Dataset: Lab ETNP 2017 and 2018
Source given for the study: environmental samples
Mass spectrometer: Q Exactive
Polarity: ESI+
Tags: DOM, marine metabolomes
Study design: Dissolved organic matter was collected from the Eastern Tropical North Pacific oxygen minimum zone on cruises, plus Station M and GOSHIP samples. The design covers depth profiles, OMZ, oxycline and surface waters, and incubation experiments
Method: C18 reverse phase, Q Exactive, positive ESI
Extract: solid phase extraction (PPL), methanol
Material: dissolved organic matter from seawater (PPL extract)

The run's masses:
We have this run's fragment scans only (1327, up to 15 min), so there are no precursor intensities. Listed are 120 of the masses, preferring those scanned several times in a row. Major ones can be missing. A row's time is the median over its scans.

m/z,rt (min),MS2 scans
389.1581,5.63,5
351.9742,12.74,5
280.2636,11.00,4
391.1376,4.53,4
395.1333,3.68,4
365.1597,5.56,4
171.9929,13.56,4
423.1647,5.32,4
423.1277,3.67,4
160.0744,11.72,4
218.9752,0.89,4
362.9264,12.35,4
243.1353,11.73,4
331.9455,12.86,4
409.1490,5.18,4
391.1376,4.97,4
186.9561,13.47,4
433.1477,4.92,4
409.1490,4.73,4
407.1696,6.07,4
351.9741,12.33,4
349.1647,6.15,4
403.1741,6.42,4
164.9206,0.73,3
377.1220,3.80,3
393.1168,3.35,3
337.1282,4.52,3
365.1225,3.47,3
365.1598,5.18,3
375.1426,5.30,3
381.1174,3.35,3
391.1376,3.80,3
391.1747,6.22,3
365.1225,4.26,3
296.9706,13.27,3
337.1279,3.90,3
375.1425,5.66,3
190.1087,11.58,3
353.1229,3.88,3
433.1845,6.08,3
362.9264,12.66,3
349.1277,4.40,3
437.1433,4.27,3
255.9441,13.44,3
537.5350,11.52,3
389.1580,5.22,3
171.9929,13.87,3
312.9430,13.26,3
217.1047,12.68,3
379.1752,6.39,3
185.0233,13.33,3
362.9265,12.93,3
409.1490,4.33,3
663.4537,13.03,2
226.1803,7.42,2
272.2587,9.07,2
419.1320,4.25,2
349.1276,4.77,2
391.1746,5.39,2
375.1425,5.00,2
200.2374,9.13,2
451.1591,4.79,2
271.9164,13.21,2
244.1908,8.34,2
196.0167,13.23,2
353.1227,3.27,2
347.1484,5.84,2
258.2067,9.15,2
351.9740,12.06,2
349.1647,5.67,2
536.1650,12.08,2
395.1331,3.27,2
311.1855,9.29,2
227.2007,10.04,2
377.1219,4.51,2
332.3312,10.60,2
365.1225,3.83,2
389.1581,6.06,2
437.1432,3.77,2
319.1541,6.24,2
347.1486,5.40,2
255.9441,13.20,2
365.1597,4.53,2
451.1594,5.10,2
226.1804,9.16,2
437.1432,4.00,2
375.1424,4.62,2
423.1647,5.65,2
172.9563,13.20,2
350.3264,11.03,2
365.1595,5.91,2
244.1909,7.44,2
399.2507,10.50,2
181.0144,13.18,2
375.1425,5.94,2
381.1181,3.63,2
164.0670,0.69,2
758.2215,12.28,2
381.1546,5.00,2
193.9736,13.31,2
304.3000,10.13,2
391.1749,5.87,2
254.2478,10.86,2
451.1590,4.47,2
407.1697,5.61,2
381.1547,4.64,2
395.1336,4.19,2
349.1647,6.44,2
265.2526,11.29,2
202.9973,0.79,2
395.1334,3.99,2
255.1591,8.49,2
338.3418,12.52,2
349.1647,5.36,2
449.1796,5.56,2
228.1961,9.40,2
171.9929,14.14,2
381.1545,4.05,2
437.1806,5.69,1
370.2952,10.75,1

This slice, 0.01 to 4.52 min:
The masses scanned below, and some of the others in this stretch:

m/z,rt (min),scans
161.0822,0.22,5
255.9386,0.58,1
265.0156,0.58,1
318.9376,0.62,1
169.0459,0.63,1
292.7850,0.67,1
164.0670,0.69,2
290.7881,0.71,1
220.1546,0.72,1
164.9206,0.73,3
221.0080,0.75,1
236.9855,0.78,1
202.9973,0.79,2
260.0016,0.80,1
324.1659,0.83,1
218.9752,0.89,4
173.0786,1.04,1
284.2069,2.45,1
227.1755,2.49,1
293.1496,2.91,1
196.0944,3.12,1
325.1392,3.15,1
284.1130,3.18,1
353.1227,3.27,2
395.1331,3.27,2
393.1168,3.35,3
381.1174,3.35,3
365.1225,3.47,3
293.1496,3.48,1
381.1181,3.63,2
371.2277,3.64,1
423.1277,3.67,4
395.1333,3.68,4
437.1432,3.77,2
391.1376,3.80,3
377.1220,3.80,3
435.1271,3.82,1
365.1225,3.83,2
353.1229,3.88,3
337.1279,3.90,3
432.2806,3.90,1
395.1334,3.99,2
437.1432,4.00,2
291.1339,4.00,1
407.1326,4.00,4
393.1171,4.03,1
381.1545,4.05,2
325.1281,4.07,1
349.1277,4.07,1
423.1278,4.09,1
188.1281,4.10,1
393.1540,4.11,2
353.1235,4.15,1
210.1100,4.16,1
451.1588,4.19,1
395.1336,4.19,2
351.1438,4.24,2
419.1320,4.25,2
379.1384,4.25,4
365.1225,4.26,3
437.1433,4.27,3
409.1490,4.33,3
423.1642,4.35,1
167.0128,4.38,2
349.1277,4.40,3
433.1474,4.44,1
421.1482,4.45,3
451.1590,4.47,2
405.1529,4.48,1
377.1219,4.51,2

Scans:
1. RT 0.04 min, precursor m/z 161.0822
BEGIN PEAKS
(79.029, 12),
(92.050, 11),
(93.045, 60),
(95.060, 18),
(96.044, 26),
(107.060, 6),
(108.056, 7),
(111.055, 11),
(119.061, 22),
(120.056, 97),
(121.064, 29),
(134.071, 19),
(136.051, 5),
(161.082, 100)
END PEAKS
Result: Assigned ions: 120.056 C6H6N3+, 119.061 C7H7N2+, 93.045 C5H5N2+. Composition C8H9N4+; not identified further.

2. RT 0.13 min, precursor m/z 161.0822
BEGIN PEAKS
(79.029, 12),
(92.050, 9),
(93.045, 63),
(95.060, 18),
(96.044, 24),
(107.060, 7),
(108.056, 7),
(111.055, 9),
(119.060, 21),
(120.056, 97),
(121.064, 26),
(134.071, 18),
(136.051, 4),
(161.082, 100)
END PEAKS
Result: Fragments: 134.071 C7H8N3+, 120.056 C6H6N3+, 119.060 C7H7N2+, 95.060 C5H7N2+, 93.045 C5H5N2+, 79.029 C4H3N2+. Composition C8H9N4+; not identified further.

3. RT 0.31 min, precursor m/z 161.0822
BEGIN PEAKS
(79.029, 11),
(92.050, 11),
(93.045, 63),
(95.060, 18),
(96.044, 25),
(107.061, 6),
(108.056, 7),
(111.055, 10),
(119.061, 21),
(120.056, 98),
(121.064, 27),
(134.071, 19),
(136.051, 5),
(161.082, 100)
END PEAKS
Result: Peaks explained: 120.056 C6H6N3+, 119.061 C7H7N2+, 93.045 C5H5N2+. Composition C8H9N4+; not identified further.

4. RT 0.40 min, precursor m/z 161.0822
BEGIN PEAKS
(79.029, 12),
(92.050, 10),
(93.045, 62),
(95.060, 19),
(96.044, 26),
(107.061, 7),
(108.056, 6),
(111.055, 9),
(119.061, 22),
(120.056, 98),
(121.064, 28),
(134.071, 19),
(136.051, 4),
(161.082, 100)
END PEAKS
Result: Assigned ions: 134.071 C7H8N3+, 120.056 C6H6N3+, 119.061 C7H7N2+, 93.045 C5H5N2+. Composition C8H9N4+; not identified further.

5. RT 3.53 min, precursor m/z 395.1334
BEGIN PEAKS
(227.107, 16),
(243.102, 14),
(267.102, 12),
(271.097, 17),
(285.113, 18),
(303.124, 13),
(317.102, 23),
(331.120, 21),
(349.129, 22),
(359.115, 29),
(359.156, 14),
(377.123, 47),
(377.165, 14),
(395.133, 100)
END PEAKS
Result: Peaks explained: 377.123 C19H21O8+, 317.102 C17H17O6+. Likely formula C19H22O9 ([M+H]+, ion C19H23O9+).

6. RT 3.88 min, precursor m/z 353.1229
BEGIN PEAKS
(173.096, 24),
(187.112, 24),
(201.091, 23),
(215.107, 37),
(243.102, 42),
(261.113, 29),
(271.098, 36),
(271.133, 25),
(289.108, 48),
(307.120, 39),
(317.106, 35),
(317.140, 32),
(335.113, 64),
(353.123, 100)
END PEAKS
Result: Fragments: 335.113 C17H19O7+, 289.108 C16H17O5+, 243.102 C15H15O3+, 215.107 C14H15O2+. Ion formula probably C17H21O8+.

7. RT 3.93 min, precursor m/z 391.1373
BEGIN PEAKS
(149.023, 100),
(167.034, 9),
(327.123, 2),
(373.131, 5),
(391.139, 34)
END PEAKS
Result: Ranked ion formulas (unconfirmed): C18H24NaO8+ 0.33.

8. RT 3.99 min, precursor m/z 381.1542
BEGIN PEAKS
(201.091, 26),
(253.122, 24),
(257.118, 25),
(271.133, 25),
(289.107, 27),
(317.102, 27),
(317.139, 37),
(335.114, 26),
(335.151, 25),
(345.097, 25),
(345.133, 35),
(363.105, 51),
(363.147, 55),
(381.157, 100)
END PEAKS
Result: Mass differences fit 2 H2O to 345.133, C2H6O to 335.114, CH2O2 + H2O to 317.139, C6H12O6 to 201.091. Fragment formulas: 345.133 C19H21O6+, 317.139 C18H21O5+, 289.107 C16H17O5+. Likely formula C19H24O8 ([M+H]+, ion C19H25O8+).

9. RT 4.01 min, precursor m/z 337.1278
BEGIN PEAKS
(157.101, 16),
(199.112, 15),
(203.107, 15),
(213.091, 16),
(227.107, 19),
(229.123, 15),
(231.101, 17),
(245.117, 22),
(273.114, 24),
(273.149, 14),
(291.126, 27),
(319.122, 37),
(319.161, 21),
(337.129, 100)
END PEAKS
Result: Fragment formulas: 245.117 C15H17O3+, 227.107 C15H15O2+, 213.091 C14H13O2+, 203.107 C13H15O2+, 199.112 C14H15O+, 157.101 C12H13+. Composition C17H21O7+; not identified further.

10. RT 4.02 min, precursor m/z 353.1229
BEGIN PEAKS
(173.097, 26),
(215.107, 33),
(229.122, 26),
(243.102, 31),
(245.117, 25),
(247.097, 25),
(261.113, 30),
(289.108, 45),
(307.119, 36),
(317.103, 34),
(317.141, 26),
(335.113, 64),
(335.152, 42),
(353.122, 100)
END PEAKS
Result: Reads as calcium adduct ion (CaC15H25N2O3S+).

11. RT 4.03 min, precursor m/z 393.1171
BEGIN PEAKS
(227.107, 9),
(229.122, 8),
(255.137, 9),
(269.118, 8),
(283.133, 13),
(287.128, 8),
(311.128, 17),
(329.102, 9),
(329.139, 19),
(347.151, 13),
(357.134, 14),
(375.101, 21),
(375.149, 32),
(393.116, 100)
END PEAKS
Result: Mass differences fit CH2O2 + H2O to 329.102.

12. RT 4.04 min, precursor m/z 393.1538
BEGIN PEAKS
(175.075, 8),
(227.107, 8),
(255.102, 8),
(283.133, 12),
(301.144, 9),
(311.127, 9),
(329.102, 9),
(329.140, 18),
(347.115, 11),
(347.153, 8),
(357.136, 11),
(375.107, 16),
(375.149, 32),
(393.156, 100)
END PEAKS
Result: Peaks explained: 329.102 C18H17O6+, 301.144 C18H21O4+, 283.133 C18H19O3+, 255.102 C16H15O3+. Likely formula C20H24O8 ([M+H]+, ion C20H25O8+).

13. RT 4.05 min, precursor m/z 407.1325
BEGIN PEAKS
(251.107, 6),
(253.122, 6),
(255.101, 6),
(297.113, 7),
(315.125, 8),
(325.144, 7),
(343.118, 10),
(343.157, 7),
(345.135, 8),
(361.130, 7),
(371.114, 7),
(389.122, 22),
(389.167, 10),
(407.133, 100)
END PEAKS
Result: Mass differences fit H2O to 389.122, CH2O2 + H2O to 343.118. Ion formula probably C20H23O9+. A better scan would help confirm this.

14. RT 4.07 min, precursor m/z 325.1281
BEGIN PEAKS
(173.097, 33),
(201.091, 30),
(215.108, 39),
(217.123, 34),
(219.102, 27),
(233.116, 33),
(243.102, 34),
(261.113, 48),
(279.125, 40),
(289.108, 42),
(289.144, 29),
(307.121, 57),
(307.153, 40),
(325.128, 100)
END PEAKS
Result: Mass differences fit 2 H2O to 289.108, CH2O2 + H2O to 261.113. Assigned product ions: 289.108 C16H17O5+, 215.108 C14H15O2+. Likely formula C16H20O7 ([M+H]+, ion C16H21O7+).

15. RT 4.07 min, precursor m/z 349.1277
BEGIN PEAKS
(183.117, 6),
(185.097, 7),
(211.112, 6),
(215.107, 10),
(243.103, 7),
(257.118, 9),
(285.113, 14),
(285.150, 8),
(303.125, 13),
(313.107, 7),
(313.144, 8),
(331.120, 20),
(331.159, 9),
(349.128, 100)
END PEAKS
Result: Mass differences fit 2 H2O to 313.107, CH2O2 + H2O to 285.113. Assigned product ions: 313.107 C18H17O5+, 285.113 C17H17O4+, 257.118 C16H17O3+, 243.103 C15H15O3+, 215.107 C14H15O2+, 185.097 C13H13O+. Likely formula C18H20O7 ([M+H]+, ion C18H21O7+).

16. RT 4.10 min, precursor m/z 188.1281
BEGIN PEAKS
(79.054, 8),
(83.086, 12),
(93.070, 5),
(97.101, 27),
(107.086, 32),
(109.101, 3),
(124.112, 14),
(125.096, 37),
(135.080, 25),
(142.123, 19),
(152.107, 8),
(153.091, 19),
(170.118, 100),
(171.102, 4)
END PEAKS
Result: Mass differences fit H2O to 170.118, H2O + NH3 to 153.091, CH2O2 to 142.123, CH2O2 + H2O to 124.112. Assigned ions: 170.118 C9H16NO2+, 125.096 C8H13O+, 107.086 C8H11+. [M+H]+ of C9H17NO3; best candidate, uncertain: 9-amino-9-oxononanoic acid, NC(=O)CCCCCCCC(=O)O. Class: Fatty Acyls.
Chance of each structure for C9H17NO3 [M+H]+:
9-amino-9-oxononanoic acid, NC(=O)CCCCCCCC(=O)O: 0.53
8-amino-7-oxononanoic acid, CC(N)C(=O)CCCCCC(=O)O: 0.07
8-amino-2-methyl-8-oxooctanoic acid, CC(CCCCCC(N)=O)C(=O)O: 0.05
something else: 0.35

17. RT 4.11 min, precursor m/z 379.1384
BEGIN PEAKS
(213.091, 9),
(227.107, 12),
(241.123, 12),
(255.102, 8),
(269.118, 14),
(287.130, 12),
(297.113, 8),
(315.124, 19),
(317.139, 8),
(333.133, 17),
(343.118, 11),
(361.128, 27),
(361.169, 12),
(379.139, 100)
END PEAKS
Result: Assigned ions: 361.128 C19H21O7+, 333.133 C18H21O6+, 315.124 C18H19O5+, 269.118 C17H17O3+. Composition C19H23O8+; not identified further.

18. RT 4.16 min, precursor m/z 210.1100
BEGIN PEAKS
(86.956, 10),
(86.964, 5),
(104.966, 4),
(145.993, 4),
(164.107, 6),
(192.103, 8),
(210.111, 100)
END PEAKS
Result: Elutes with scan 16, and the two masses fit one molecule, C9H17NO3, as [M+H]+ there and [M+Na]+ here. So this ion is probably C9H17NNaO3+.

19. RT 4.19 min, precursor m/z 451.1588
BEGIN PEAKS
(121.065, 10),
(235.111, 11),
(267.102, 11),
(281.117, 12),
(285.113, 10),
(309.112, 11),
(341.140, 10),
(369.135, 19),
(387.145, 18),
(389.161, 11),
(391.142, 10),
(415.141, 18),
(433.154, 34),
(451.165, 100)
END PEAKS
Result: By mass alone: 121.065 C8H9O+.

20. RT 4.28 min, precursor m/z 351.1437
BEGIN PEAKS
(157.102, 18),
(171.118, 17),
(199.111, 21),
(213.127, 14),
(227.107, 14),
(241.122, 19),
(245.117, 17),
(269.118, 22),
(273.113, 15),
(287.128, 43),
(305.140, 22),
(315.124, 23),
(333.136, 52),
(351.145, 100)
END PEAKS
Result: Mass differences fit 2 H2O to 315.124, CH2O2 + H2O to 287.128. Fragments: 315.124 C18H19O5+, 287.128 C17H19O4+, 269.118 C17H17O3+. Likely formula C18H22O7 ([M+H]+, ion C18H23O7+).
Chance of each structure for C18H22O7 [M+H]+:
CCc1oc(=O)cc2c1CC1OC(=O)C3(C)C(O)C(O)C(O)C2(C)C13: 0.08
CC(C)c1oc(=O)cc2c1C(O)C1OC(=O)C3CC(O)C(O)C2(C)C31: 0.03
something else: 0.89

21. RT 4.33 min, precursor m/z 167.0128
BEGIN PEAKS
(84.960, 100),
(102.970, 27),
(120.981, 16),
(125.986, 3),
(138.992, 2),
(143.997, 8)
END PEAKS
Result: Reads as inorganic or metal-containing ion.

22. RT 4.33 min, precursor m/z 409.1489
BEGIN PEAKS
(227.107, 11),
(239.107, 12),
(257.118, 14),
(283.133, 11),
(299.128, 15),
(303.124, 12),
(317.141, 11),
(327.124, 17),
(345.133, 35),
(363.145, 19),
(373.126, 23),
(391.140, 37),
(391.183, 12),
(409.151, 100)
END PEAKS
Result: Mass differences fit CH2O2 to 363.145, CH2O2 + H2O to 345.133. Assigned ions: 363.145 C19H23O7+, 345.133 C19H21O6+, 327.124 C19H19O5+, 303.124 C17H19O5+, 299.128 C18H19O4+, 239.107 C16H15O2+. Composition C20H25O9+; not identified further.

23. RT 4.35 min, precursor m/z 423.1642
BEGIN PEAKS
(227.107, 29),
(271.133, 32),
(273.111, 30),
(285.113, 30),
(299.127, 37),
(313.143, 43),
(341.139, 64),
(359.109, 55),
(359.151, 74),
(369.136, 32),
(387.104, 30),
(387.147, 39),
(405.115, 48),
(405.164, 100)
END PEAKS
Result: Likely formula C21H26O9 ([M+H]+, ion C21H27O9+).

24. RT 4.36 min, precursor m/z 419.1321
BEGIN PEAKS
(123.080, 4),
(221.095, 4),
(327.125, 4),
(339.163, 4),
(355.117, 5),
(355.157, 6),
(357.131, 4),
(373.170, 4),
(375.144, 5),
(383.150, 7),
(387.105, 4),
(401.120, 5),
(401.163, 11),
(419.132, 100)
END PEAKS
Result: Mass differences fit CH4O to 387.105, CH2O2 + H2O to 355.117. Ion formula probably C19H24NaO9+. This ion alone may not settle the call.

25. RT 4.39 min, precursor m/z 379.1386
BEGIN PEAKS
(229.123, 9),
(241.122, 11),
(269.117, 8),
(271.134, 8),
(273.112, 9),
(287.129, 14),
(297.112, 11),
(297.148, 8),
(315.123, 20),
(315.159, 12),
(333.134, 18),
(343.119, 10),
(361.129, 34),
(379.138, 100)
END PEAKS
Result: Assigned ions: 361.129 C19H21O7+, 333.134 C18H21O6+, 315.123 C18H19O5+. Composition C19H23O8+; not identified further.

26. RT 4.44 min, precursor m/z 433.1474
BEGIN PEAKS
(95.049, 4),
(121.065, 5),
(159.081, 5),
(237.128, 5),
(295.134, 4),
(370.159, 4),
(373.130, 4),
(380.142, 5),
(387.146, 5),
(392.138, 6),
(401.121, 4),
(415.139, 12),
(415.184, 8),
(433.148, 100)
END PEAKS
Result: Mass differences fit CH4O to 401.121. Ion formula probably C20H26NaO9+. This ion alone may not settle the call.

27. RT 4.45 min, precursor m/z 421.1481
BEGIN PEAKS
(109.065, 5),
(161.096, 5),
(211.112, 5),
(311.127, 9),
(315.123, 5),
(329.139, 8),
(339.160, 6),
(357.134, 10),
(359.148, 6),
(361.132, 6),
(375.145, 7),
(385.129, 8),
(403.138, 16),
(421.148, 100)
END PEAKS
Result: Mass differences fit H2O to 403.138. Ion formula probably C21H25O9+. A better scan would help confirm this.

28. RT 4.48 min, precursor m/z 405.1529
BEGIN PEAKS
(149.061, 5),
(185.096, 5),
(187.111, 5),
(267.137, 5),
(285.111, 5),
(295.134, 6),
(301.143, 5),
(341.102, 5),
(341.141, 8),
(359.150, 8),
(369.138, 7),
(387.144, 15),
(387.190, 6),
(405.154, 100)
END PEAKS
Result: Mass differences fit H2O to 387.144.

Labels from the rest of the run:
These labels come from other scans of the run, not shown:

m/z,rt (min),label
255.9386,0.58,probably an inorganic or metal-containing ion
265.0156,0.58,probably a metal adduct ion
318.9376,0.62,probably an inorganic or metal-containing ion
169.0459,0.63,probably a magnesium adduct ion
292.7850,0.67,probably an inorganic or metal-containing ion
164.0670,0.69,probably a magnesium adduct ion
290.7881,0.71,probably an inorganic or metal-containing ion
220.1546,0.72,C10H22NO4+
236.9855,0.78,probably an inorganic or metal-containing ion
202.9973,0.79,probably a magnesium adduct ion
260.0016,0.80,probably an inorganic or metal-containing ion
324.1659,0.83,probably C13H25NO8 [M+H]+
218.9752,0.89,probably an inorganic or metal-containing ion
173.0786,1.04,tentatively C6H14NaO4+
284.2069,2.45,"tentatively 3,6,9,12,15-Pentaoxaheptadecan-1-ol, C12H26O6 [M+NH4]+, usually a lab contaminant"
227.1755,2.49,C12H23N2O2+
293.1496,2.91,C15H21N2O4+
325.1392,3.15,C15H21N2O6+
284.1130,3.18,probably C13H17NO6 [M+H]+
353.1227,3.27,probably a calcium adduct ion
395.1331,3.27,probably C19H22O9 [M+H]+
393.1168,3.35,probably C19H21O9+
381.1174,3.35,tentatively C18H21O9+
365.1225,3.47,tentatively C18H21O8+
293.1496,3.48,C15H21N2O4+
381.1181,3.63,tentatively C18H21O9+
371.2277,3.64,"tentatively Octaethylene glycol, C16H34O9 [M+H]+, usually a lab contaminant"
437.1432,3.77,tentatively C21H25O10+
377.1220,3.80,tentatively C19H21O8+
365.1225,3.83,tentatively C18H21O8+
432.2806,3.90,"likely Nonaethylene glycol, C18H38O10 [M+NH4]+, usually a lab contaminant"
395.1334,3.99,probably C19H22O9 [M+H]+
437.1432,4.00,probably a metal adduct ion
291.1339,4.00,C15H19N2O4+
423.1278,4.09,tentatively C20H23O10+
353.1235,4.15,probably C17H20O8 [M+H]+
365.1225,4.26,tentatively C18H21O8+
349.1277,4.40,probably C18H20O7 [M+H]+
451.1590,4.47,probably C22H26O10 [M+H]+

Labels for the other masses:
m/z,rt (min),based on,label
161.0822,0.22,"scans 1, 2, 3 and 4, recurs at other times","C8H9N4+ (perhaps background, or a peak's tail)"
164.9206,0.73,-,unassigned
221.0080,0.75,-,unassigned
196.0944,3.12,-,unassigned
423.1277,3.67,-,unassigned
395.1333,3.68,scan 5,probably C19H22O9 [M+H]+
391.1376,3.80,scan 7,unassigned
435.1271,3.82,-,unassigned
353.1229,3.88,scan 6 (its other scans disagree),tentatively C17H21O8+
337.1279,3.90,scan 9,C17H21O7+
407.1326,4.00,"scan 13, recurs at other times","tentatively C20H23O9+ (perhaps background, or a peak's tail)"
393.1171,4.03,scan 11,unassigned
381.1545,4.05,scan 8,probably C19H24O8 [M+H]+
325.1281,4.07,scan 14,probably C16H20O7 [M+H]+
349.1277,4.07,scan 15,probably C18H20O7 [M+H]+
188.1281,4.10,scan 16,"tentatively 9-amino-9-oxononanoic acid, C9H17NO3 [M+H]+"
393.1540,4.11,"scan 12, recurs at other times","probably C20H24O8 [M+H]+ (perhaps background, or a peak's tail)"
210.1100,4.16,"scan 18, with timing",probably [M+Na]+ of the molecule that gives 188.1281 (tentatively 9-amino-9-oxononanoic acid)
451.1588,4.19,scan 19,unassigned
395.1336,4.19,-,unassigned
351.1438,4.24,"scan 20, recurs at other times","probably C18H22O7 [M+H]+ (perhaps background, or a peak's tail)"
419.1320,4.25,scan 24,tentatively C19H24NaO9+
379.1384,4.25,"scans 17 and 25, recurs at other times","C19H23O8+ (perhaps background, or a peak's tail)"
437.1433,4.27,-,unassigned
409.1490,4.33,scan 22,C20H25O9+
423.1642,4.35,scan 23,probably C21H26O9 [M+H]+
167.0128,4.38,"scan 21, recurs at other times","probably an inorganic or metal-containing ion (perhaps background, or a peak's tail)"
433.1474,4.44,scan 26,tentatively C20H26NaO9+
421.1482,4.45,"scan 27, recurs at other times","tentatively C21H25O9+ (perhaps background, or a peak's tail)"
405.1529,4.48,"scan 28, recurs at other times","unassigned (perhaps background, or a peak's tail)"
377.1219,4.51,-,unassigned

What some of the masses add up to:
- At 4.10 min, 2 masses probably come from one molecule, tentatively 9-amino-9-oxononanoic acid (C9H17NO3): 188.1281 [M+H]+ and 210.1100 [M+Na]+.